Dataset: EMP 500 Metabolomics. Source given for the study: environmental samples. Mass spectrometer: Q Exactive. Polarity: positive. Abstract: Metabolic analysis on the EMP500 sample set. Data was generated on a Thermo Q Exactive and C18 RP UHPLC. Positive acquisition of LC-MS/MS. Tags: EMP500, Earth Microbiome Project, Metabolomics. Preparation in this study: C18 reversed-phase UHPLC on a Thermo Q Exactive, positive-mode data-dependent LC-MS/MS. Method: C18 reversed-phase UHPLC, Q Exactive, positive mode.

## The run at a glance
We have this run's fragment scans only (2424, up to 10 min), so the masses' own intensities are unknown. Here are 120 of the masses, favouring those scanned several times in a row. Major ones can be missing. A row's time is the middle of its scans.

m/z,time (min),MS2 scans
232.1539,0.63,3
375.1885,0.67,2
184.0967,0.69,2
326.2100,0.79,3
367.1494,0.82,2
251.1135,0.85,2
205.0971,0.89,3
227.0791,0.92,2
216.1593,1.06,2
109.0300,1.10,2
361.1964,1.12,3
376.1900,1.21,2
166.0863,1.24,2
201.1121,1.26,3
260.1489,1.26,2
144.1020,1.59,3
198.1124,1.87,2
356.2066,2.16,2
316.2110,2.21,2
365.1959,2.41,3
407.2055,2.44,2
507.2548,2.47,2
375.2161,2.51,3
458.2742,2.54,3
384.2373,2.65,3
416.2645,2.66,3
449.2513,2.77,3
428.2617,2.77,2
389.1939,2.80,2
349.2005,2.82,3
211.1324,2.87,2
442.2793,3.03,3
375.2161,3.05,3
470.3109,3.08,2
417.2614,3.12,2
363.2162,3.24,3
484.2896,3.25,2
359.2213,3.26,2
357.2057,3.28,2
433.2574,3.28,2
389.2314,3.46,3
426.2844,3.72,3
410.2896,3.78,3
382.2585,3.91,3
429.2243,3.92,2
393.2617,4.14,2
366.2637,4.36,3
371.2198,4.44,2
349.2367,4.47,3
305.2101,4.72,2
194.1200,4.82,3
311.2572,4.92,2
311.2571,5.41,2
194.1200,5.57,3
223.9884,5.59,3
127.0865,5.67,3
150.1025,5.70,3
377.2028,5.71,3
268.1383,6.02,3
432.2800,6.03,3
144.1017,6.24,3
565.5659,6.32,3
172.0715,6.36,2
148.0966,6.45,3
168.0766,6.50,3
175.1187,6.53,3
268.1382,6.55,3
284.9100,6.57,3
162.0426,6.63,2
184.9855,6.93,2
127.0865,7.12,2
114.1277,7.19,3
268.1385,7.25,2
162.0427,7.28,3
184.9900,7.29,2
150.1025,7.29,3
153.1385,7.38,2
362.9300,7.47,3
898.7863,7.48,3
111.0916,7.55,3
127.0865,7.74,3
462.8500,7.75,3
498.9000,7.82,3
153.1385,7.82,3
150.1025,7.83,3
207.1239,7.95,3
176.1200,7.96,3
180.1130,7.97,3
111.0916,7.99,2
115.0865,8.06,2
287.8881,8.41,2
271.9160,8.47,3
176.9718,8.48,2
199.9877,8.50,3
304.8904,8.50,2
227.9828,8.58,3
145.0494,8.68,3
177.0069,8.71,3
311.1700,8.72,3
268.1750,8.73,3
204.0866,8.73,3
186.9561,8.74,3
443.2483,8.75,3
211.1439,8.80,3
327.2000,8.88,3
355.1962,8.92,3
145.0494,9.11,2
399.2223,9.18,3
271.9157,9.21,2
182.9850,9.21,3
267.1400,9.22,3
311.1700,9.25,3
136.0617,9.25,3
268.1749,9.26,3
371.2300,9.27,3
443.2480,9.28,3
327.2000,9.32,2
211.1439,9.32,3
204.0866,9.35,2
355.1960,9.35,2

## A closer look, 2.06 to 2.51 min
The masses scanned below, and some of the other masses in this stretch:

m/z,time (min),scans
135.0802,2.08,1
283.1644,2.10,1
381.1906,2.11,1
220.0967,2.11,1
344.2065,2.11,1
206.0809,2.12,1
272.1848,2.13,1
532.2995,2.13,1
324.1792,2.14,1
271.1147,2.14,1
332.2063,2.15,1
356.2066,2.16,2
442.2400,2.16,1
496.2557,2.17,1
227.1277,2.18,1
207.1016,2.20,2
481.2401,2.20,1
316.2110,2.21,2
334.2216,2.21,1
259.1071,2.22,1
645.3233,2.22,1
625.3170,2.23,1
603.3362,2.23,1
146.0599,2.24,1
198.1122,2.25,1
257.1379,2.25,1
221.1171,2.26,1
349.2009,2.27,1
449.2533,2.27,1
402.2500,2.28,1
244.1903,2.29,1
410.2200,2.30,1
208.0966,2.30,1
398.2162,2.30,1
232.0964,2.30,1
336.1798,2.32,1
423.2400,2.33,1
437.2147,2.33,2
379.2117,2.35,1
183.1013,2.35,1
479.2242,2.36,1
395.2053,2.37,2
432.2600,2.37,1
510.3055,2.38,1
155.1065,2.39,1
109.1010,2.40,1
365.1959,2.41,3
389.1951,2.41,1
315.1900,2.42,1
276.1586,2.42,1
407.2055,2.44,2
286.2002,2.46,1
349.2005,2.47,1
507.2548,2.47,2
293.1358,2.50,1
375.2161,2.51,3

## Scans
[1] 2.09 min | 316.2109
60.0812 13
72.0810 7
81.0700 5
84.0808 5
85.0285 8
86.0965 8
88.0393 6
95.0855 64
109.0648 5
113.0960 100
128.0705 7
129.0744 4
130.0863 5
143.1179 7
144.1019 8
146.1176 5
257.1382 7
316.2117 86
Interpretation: Ion C16H30NO5+, likely [M+H]+ of C16H29NO5; structure open.
Assigned peaks:
316.2117: C16H30NO5+ (precursor)
257.1382: C13H21O5+ loss of C3H9N
146.1176: C7H16NO2+
144.1019: C7H14NO2+
130.0863: C6H12NO2+
128.0705: C6H10NO2+
113.0960: C7H13O+
109.0648: C7H9O+
95.0855: C7H11+
88.0393: C3H6NO2+
86.0965: C5H12N+
85.0285: C4H5O2+
84.0808: C5H10N+
81.0700: C6H9+
72.0810: C4H10N+
60.0812: C3H10N+

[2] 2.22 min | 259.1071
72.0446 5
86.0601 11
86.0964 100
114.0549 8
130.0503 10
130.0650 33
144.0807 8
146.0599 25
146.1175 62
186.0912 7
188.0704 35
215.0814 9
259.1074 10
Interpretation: Ion C14H15N2O3+, likely [M+H]+ of C14H14N2O3; structure open.

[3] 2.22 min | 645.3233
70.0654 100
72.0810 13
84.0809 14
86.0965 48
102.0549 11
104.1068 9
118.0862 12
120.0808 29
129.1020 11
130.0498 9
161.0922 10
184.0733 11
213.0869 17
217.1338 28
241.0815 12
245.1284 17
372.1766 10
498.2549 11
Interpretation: Ion C31H45N6O9+, likely [M+H]+ of C31H44N6O9; structure open. Likely class: Polypeptides.
Chance of each structure for C31H44N6O9 [M+H]+:
CC(NC(=O)C(NC(=O)C(CC(=O)O)NC(=O)C1CCCN1C(=O)C1CCCN1C(=O)C(N)Cc1ccccc1)C(C)C)C(=O)O (in silico): 0.12
something else: 0.88
Assigned peaks:
498.2549: C22H36N5O8+
372.1766: C16H26N3O7+
245.1284: C14H17N2O2+
241.0815: C10H13N2O5+
217.1338: C13H17N2O+
213.0869: C9H13N2O4+
161.0922: C6H13N2O3+
130.0498: C5H8NO3+
129.1020: C6H13N2O+
120.0808: C8H10N+
118.0862: C5H12NO2+
104.1068: C5H14NO+
102.0549: C4H8NO2+
86.0965: C5H12N+
84.0809: C5H10N+
72.0810: C4H10N+
70.0654: C4H8N+

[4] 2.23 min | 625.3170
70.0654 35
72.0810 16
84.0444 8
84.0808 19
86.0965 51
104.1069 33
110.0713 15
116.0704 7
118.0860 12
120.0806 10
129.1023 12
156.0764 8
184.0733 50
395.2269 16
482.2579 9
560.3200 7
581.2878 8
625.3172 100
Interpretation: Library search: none. No confident formula. By mass alone: 156.0764 C6H10N3O2+, 129.1023 C6H13N2O+, 120.0806 C8H10N+, 118.0860 C5H12NO2+, 116.0704 C5H10NO2+, 104.1069 C5H14NO+, 86.0965 C5H12N+, 84.0808 C5H10N+, 84.0444 C4H6NO+, 72.0810 C4H10N+, 70.0654 C4H8N+. Possible markers: 120.0806 (phenylalanine immonium), 104.1069 (choline), 84.0808 (lysine or pipecolate immonium).

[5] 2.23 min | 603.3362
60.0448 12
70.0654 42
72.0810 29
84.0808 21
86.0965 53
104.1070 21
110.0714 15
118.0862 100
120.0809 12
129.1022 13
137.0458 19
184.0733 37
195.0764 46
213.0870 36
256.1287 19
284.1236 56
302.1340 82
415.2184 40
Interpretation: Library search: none. No confident formula. By mass alone: 137.0458 C5H5N4O+, 129.1022 C6H13N2O+, 120.0809 C8H10N+, 118.0862 C5H12NO2+, 104.1070 C5H14NO+, 86.0965 C5H12N+, 84.0808 C5H10N+, 72.0810 C4H10N+, 70.0654 C4H8N+, 60.0448 C2H6NO+. Possible markers: 104.1070 (choline), 84.0808 (lysine or pipecolate immonium), 70.0654 (proline immonium).

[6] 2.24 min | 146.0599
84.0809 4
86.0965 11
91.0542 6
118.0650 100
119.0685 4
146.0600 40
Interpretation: The ion is C9H8NO+.
Assigned peaks:
146.0600: C9H8NO+ (precursor)
118.0650: C8H8N+ loss of CO
91.0542: C7H7+ loss of C2HNO

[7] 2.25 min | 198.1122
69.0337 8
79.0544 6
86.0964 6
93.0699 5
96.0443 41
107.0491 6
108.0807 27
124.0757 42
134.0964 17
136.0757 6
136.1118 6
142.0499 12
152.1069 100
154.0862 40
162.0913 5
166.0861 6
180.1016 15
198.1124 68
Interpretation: Ion C10H16NO3+, likely [M+H]+ of C10H15NO3; structure open.
Assigned peaks:
198.1124: C10H16NO3+ (precursor)
180.1016: C10H14NO2+ loss of H2O
166.0861: C9H12NO2+ loss of CH4O
162.0913: C10H12NO+ loss of 2 H2O
154.0862: C8H12NO2+ loss of C2H4O
152.1069: C9H14NO+ loss of CH2O2
142.0499: C6H8NO3+ loss of C4H8
136.1118: C9H14N+ loss of CH2O3
136.0757: C8H10NO+ loss of C2H6O2
134.0964: C9H12N+ loss of CH2O2 + H2O
124.0757: C7H10NO+ loss of C3H6O2
108.0807: C7H10N+ loss of C3H6O3
107.0491: C7H7O+ loss of C3H9NO2
96.0443: C5H6NO+
93.0699: C7H9+
86.0964: C5H12N+
79.0544: C6H7+
69.0337: C4H5O+

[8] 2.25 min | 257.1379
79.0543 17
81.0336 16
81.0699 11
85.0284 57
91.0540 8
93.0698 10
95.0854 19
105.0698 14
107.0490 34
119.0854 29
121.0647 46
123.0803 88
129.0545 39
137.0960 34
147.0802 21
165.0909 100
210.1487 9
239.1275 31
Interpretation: Ion C13H21O5+, likely [M+H]+ of C13H20O5; structure open.
Assigned peaks:
239.1275: C13H19O4+ loss of H2O
165.0909: C10H13O2+ loss of C3H8O3
147.0802: C10H11O+
137.0960: C9H13O+
129.0545: C6H9O3+
123.0803: C8H11O+
121.0647: C8H9O+
119.0854: C9H11+
107.0490: C7H7O+
105.0698: C8H9+
95.0854: C7H11+
93.0698: C7H9+
91.0540: C7H7+
85.0284: C4H5O2+
81.0699: C6H9+
81.0336: C5H5O+
79.0543: C6H7+

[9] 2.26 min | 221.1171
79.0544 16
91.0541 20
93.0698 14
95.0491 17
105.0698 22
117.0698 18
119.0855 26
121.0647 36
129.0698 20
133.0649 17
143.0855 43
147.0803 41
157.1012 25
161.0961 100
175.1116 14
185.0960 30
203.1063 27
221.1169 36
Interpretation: The ion is C13H17O3+.
Assigned peaks:
221.1169: C13H17O3+ (precursor)
203.1063: C13H15O2+ loss of H2O
185.0960: C13H13O+ loss of 2 H2O
175.1116: C12H15O+ loss of CH2O2
161.0961: C11H13O+ loss of C2H4O2
157.1012: C12H13+ loss of CH2O2 + H2O
147.0803: C10H11O+ loss of C3H6O2
143.0855: C11H11+ loss of C2H6O3
133.0649: C9H9O+ loss of C4H8O2
129.0698: C10H9+ loss of C3H8O3
121.0647: C8H9O+
119.0855: C9H11+
117.0698: C9H9+
105.0698: C8H9+
95.0491: C6H7O+
93.0698: C7H9+
91.0541: C7H7+
79.0544: C6H7+

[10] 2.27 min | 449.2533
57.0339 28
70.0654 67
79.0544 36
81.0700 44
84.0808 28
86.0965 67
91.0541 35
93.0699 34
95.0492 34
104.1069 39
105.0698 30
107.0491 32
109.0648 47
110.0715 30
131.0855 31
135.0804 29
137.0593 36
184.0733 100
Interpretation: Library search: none. No confident formula. By mass alone: 131.0855 C10H11+, 109.0648 C7H9O+, 105.0698 C8H9+, 104.1069 C5H14NO+, 95.0492 C6H7O+, 93.0699 C7H9+, 91.0541 C7H7+, 86.0965 C5H12N+, 84.0808 C5H10N+, 81.0700 C6H9+, 79.0544 C6H7+, 70.0654 C4H8N+, 57.0339 C3H5O+. Possible markers: 104.1069 (choline), 91.0541 (benzyl or tropylium), 84.0808 (lysine or pipecolate immonium).

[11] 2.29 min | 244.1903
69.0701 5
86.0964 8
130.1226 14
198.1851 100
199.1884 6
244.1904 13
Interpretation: Ion C13H26NO3+, likely [M+H]+ of C13H25NO3; structure open. Likely class: Carboxylic acids and derivatives.
Assigned peaks:
244.1904: C13H26NO3+ (precursor)
198.1851: C12H24NO+ loss of CH2O2
130.1226: C7H16NO+
86.0964: C5H12N+
69.0701: C5H9+

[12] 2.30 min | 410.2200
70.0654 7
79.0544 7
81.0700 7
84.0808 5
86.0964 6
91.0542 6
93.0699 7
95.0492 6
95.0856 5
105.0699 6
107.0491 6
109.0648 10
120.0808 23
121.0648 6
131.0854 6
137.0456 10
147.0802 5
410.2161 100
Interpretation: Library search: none. No confident formula. By mass alone: 131.0854 C10H11+, 121.0648 C8H9O+, 120.0808 C8H10N+, 109.0648 C7H9O+, 107.0491 C7H7O+, 105.0699 C8H9+, 95.0856 C7H11+, 95.0492 C6H7O+, 93.0699 C7H9+, 91.0542 C7H7+, 86.0964 C5H12N+, 84.0808 C5H10N+, 81.0700 C6H9+, 79.0544 C6H7+, 70.0654 C4H8N+. Possible markers: 120.0808 (phenylalanine immonium), 91.0542 (benzyl or tropylium), 86.0964 (leucine or isoleucine immonium).

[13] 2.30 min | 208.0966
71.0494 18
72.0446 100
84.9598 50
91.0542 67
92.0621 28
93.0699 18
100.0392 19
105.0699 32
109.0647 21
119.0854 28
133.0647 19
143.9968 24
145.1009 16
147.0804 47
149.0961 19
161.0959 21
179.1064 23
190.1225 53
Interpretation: The ion is C11H14NO3+. This ion alone may not settle the call.
Assigned peaks:
149.0961: C10H13O+ loss of CHNO2
147.0804: C10H11O+ loss of CH3NO2
133.0647: C9H9O+ loss of C2H5NO2
119.0854: C9H11+ loss of C2H3NO3
109.0647: C7H9O+ loss of C4H5NO2
105.0699: C8H9+
100.0392: C4H6NO2+
93.0699: C7H9+
92.0621: C7H8+•
91.0542: C7H7+
72.0446: C3H6NO+
71.0494: C4H7O+

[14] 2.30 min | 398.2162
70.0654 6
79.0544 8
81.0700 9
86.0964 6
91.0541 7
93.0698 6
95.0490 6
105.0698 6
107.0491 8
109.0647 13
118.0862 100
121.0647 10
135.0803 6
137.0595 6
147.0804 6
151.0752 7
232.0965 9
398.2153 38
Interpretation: Ion formula probably C20H32NO7+.
Assigned peaks:
398.2153: C20H32NO7+ (precursor)
151.0752: C9H11O2+
147.0804: C10H11O+
137.0595: C8H9O2+
135.0803: C9H11O+
121.0647: C8H9O+
118.0862: C5H12NO2+
109.0647: C7H9O+
107.0491: C7H7O+
105.0698: C8H9+
95.0490: C6H7O+
93.0698: C7H9+
91.0541: C7H7+
86.0964: C5H12N+
81.0700: C6H9+
79.0544: C6H7+
70.0654: C4H8N+

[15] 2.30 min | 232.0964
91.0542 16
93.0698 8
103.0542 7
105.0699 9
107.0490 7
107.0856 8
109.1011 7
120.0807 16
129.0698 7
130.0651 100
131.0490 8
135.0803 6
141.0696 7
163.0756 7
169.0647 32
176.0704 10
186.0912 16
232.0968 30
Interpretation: The ion is C13H14NO3+.
Assigned peaks:
232.0968: C13H14NO3+ (precursor)
186.0912: C12H12NO+ loss of CH2O2
176.0704: C10H10NO2+ loss of C3H4O
169.0647: C12H9O+ loss of CH5NO2
163.0756: C10H11O2+ loss of C3H3NO
141.0696: C11H9+ loss of C2H5NO3
135.0803: C9H11O+ loss of C4H3NO2
131.0490: C9H7O+
130.0651: C9H8N+
129.0698: C10H9+
120.0807: C8H10N+
107.0856: C8H11+
107.0490: C7H7O+
105.0699: C8H9+
103.0542: C8H7+
93.0698: C7H9+
91.0542: C7H7+

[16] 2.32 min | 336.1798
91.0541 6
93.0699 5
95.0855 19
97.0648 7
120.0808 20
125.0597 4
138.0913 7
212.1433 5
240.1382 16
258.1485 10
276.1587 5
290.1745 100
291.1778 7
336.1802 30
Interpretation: Ion C18H26NO5+, likely [M+H]+ of C18H25NO5; structure open.
Assigned peaks:
336.1802: C18H26NO5+ (precursor)
290.1745: C17H24NO3+ loss of CH2O2
276.1587: C16H22NO3+ loss of C2H4O2
258.1485: C16H20NO2+ loss of C2H6O3
240.1382: C16H18NO+
212.1433: C15H18N+
138.0913: C8H12NO+
125.0597: C7H9O2+
120.0808: C8H10N+
97.0648: C6H9O+
95.0855: C7H11+
93.0699: C7H9+
91.0541: C7H7+

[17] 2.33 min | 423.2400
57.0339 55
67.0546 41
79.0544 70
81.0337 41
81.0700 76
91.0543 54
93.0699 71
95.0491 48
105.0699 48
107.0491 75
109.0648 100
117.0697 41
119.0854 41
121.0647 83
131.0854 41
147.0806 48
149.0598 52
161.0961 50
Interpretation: Ion formula probably C24H31N4O3+. This scan alone may not settle the call.
Assigned peaks:
161.0961: C11H13O+
149.0598: C9H9O2+
147.0806: C10H11O+
131.0854: C10H11+
121.0647: C8H9O+
119.0854: C9H11+
117.0697: C9H9+
109.0648: C7H9O+
107.0491: C7H7O+
105.0699: C8H9+
95.0491: C6H7O+
93.0699: C7H9+
91.0543: C7H7+
81.0700: C6H9+
81.0337: C5H5O+
79.0544: C6H7+
67.0546: C5H7+
57.0339: C3H5O+

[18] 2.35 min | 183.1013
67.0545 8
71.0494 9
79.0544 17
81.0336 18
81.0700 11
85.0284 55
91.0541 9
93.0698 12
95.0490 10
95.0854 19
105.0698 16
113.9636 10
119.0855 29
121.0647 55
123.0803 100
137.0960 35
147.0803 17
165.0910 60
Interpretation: Ion C10H15O3+, likely [M+H]+ of C10H14O3; structure open.
Assigned peaks:
165.0910: C10H13O2+ loss of H2O
147.0803: C10H11O+ loss of 2 H2O
137.0960: C9H13O+ loss of CH2O2
123.0803: C8H11O+ loss of C2H4O2
121.0647: C8H9O+ loss of C2H6O2
119.0855: C9H11+ loss of CH2O2 + H2O
105.0698: C8H9+ loss of C2H6O3
95.0854: C7H11+ loss of C3H4O3
95.0490: C6H7O+ loss of C4H8O2
93.0698: C7H9+ loss of C3H6O3
91.0541: C7H7+ loss of C3H8O3
85.0284: C4H5O2+ loss of C6H10O
81.0700: C6H9+
81.0336: C5H5O+
79.0544: C6H7+
71.0494: C4H7O+
67.0545: C5H7+

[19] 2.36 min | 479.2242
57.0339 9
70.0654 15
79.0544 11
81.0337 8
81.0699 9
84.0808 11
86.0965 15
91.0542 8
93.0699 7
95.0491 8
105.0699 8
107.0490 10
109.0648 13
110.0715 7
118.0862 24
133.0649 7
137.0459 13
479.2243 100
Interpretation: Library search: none. No confident formula. By mass alone: 118.0862 C5H12NO2+, 109.0648 C7H9O+, 105.0699 C8H9+, 93.0699 C7H9+, 91.0542 C7H7+, 86.0965 C5H12N+, 84.0808 C5H10N+, 81.0699 C6H9+, 81.0337 C5H5O+, 79.0544 C6H7+, 70.0654 C4H8N+, 57.0339 C3H5O+. Possible markers: 91.0542 (benzyl or tropylium), 84.0808 (lysine or pipecolate immonium), 70.0654 (proline immonium).

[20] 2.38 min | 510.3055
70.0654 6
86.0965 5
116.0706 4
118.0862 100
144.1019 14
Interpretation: Likely Colforsin daropate, C=CC1(C)CC(=O)C2(O)C(C)(O1)C(OC(C)=O)C(OC(=O)CCN(C)C)C1C(C)(C)CCC(O)C12C (C27H43NO8, [M+H]+).
Chance of each structure for C27H43NO8 [M+H]+:
Colforsin daropate, C=CC1(C)CC(=O)C2(O)C(C)(O1)C(OC(C)=O)C(OC(=O)CCN(C)C)C1C(C)(C)CCC(O)C12C: 0.80
C=CC1(C)CC(=O)C2(O)C(C)(O1)C(OC(C)=O)C(O)C1C(C)(C)CCC(OC(=O)C(C)NCC)C12C: 0.06
C=CC1(C)CC(=O)C2(O)C(C)(O1)C(OC(C)=O)C(OC(=O)C(C)N(C)C)C1C(C)(C)CCC(O)C12C: 0.03
something else: 0.11
Assigned peaks:
144.1019: C7H14NO2+
118.0862: C5H12NO2+
116.0706: C5H10NO2+
86.0965: C5H12N+
70.0654: C4H8N+

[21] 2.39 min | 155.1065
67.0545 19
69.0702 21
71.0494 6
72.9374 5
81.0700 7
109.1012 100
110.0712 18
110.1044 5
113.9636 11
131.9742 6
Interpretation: Ion C9H15O2+, likely [M+H]+ of C9H14O2; structure open.
Assigned peaks:
109.1012: C8H13+ loss of CH2O2
81.0700: C6H9+ loss of C3H6O2
71.0494: C4H7O+ loss of C5H8O
69.0702: C5H9+ loss of C4H6O2
67.0545: C5H7+ loss of C4H8O2

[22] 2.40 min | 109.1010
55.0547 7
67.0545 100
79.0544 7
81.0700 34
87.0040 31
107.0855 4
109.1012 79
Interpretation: The ion is C8H13+.
Assigned peaks:
109.1012: C8H13+ (precursor)
81.0700: C6H9+ loss of C2H4
79.0544: C6H7+ loss of C2H6
67.0545: C5H7+ loss of C3H6
55.0547: C4H7+ loss of C4H6

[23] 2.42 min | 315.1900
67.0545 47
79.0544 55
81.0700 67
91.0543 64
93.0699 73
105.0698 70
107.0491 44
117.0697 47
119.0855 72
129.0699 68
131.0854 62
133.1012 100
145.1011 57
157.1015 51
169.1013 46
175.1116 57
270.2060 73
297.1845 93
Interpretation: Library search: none. No confident formula. By mass alone: 169.1013 C13H13+, 157.1015 C12H13+, 145.1011 C11H13+, 133.1012 C10H13+, 131.0854 C10H11+, 129.0699 C10H9+, 119.0855 C9H11+, 117.0697 C9H9+, 107.0491 C7H7O+, 105.0698 C8H9+, 93.0699 C7H9+, 91.0543 C7H7+, 81.0700 C6H9+, 79.0544 C6H7+, 67.0545 C5H7+. Possible markers: 91.0543 (benzyl or tropylium).

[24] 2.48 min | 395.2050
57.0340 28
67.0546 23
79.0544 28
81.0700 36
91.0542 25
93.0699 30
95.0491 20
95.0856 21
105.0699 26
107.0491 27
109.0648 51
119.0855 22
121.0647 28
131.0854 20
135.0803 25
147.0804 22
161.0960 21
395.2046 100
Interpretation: Ion formula probably C21H31O7+.
Assigned peaks:
395.2046: C21H31O7+ (precursor)
161.0960: C11H13O+
147.0804: C10H11O+
135.0803: C9H11O+
131.0854: C10H11+
121.0647: C8H9O+
119.0855: C9H11+
109.0648: C7H9O+
107.0491: C7H7O+
105.0699: C8H9+
95.0856: C7H11+
95.0491: C6H7O+
93.0699: C7H9+
91.0542: C7H7+
81.0700: C6H9+
79.0544: C6H7+
67.0546: C5H7+
57.0340: C3H5O+

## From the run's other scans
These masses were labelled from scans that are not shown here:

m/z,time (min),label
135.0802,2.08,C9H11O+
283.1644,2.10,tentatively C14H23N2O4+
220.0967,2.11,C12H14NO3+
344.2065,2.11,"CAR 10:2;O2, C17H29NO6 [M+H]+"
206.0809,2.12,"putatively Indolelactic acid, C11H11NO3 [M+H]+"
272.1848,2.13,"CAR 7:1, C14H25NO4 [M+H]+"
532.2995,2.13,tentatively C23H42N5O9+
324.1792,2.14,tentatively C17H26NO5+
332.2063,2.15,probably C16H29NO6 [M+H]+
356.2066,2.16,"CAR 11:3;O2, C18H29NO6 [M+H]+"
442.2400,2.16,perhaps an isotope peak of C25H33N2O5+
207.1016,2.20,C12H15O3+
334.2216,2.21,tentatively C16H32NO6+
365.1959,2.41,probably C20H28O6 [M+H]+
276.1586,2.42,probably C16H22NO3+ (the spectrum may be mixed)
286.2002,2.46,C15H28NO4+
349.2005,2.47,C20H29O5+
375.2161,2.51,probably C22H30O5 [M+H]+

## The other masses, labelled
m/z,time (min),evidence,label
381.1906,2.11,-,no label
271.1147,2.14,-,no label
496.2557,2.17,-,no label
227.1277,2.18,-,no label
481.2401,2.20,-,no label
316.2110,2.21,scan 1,probably C16H29NO5 [M+H]+
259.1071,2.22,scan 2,probably C14H14N2O3 [M+H]+
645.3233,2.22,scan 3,probably C31H44N6O9 [M+H]+
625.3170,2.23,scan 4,no label
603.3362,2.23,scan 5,no label
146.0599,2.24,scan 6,C9H8NO+
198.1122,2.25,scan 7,probably C10H15NO3 [M+H]+
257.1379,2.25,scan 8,probably C13H20O5 [M+H]+
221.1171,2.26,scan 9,C13H17O3+
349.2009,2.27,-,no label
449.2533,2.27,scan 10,no label
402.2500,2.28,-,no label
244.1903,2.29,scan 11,probably C13H25NO3 [M+H]+
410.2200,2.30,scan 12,no label
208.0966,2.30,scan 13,probably C11H14NO3+
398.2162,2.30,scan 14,tentatively C20H32NO7+
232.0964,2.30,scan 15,C13H14NO3+
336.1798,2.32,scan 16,probably C18H25NO5 [M+H]+
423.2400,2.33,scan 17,tentatively C24H31N4O3+
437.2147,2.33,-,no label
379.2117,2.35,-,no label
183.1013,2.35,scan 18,probably C10H14O3 [M+H]+
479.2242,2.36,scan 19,no label
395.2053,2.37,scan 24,tentatively C21H31O7+
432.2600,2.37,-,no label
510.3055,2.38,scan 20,"likely Colforsin daropate, C27H43NO8 [M+H]+"
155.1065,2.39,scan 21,probably C9H14O2 [M+H]+
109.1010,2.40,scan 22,C8H13+
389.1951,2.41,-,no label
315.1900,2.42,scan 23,no label
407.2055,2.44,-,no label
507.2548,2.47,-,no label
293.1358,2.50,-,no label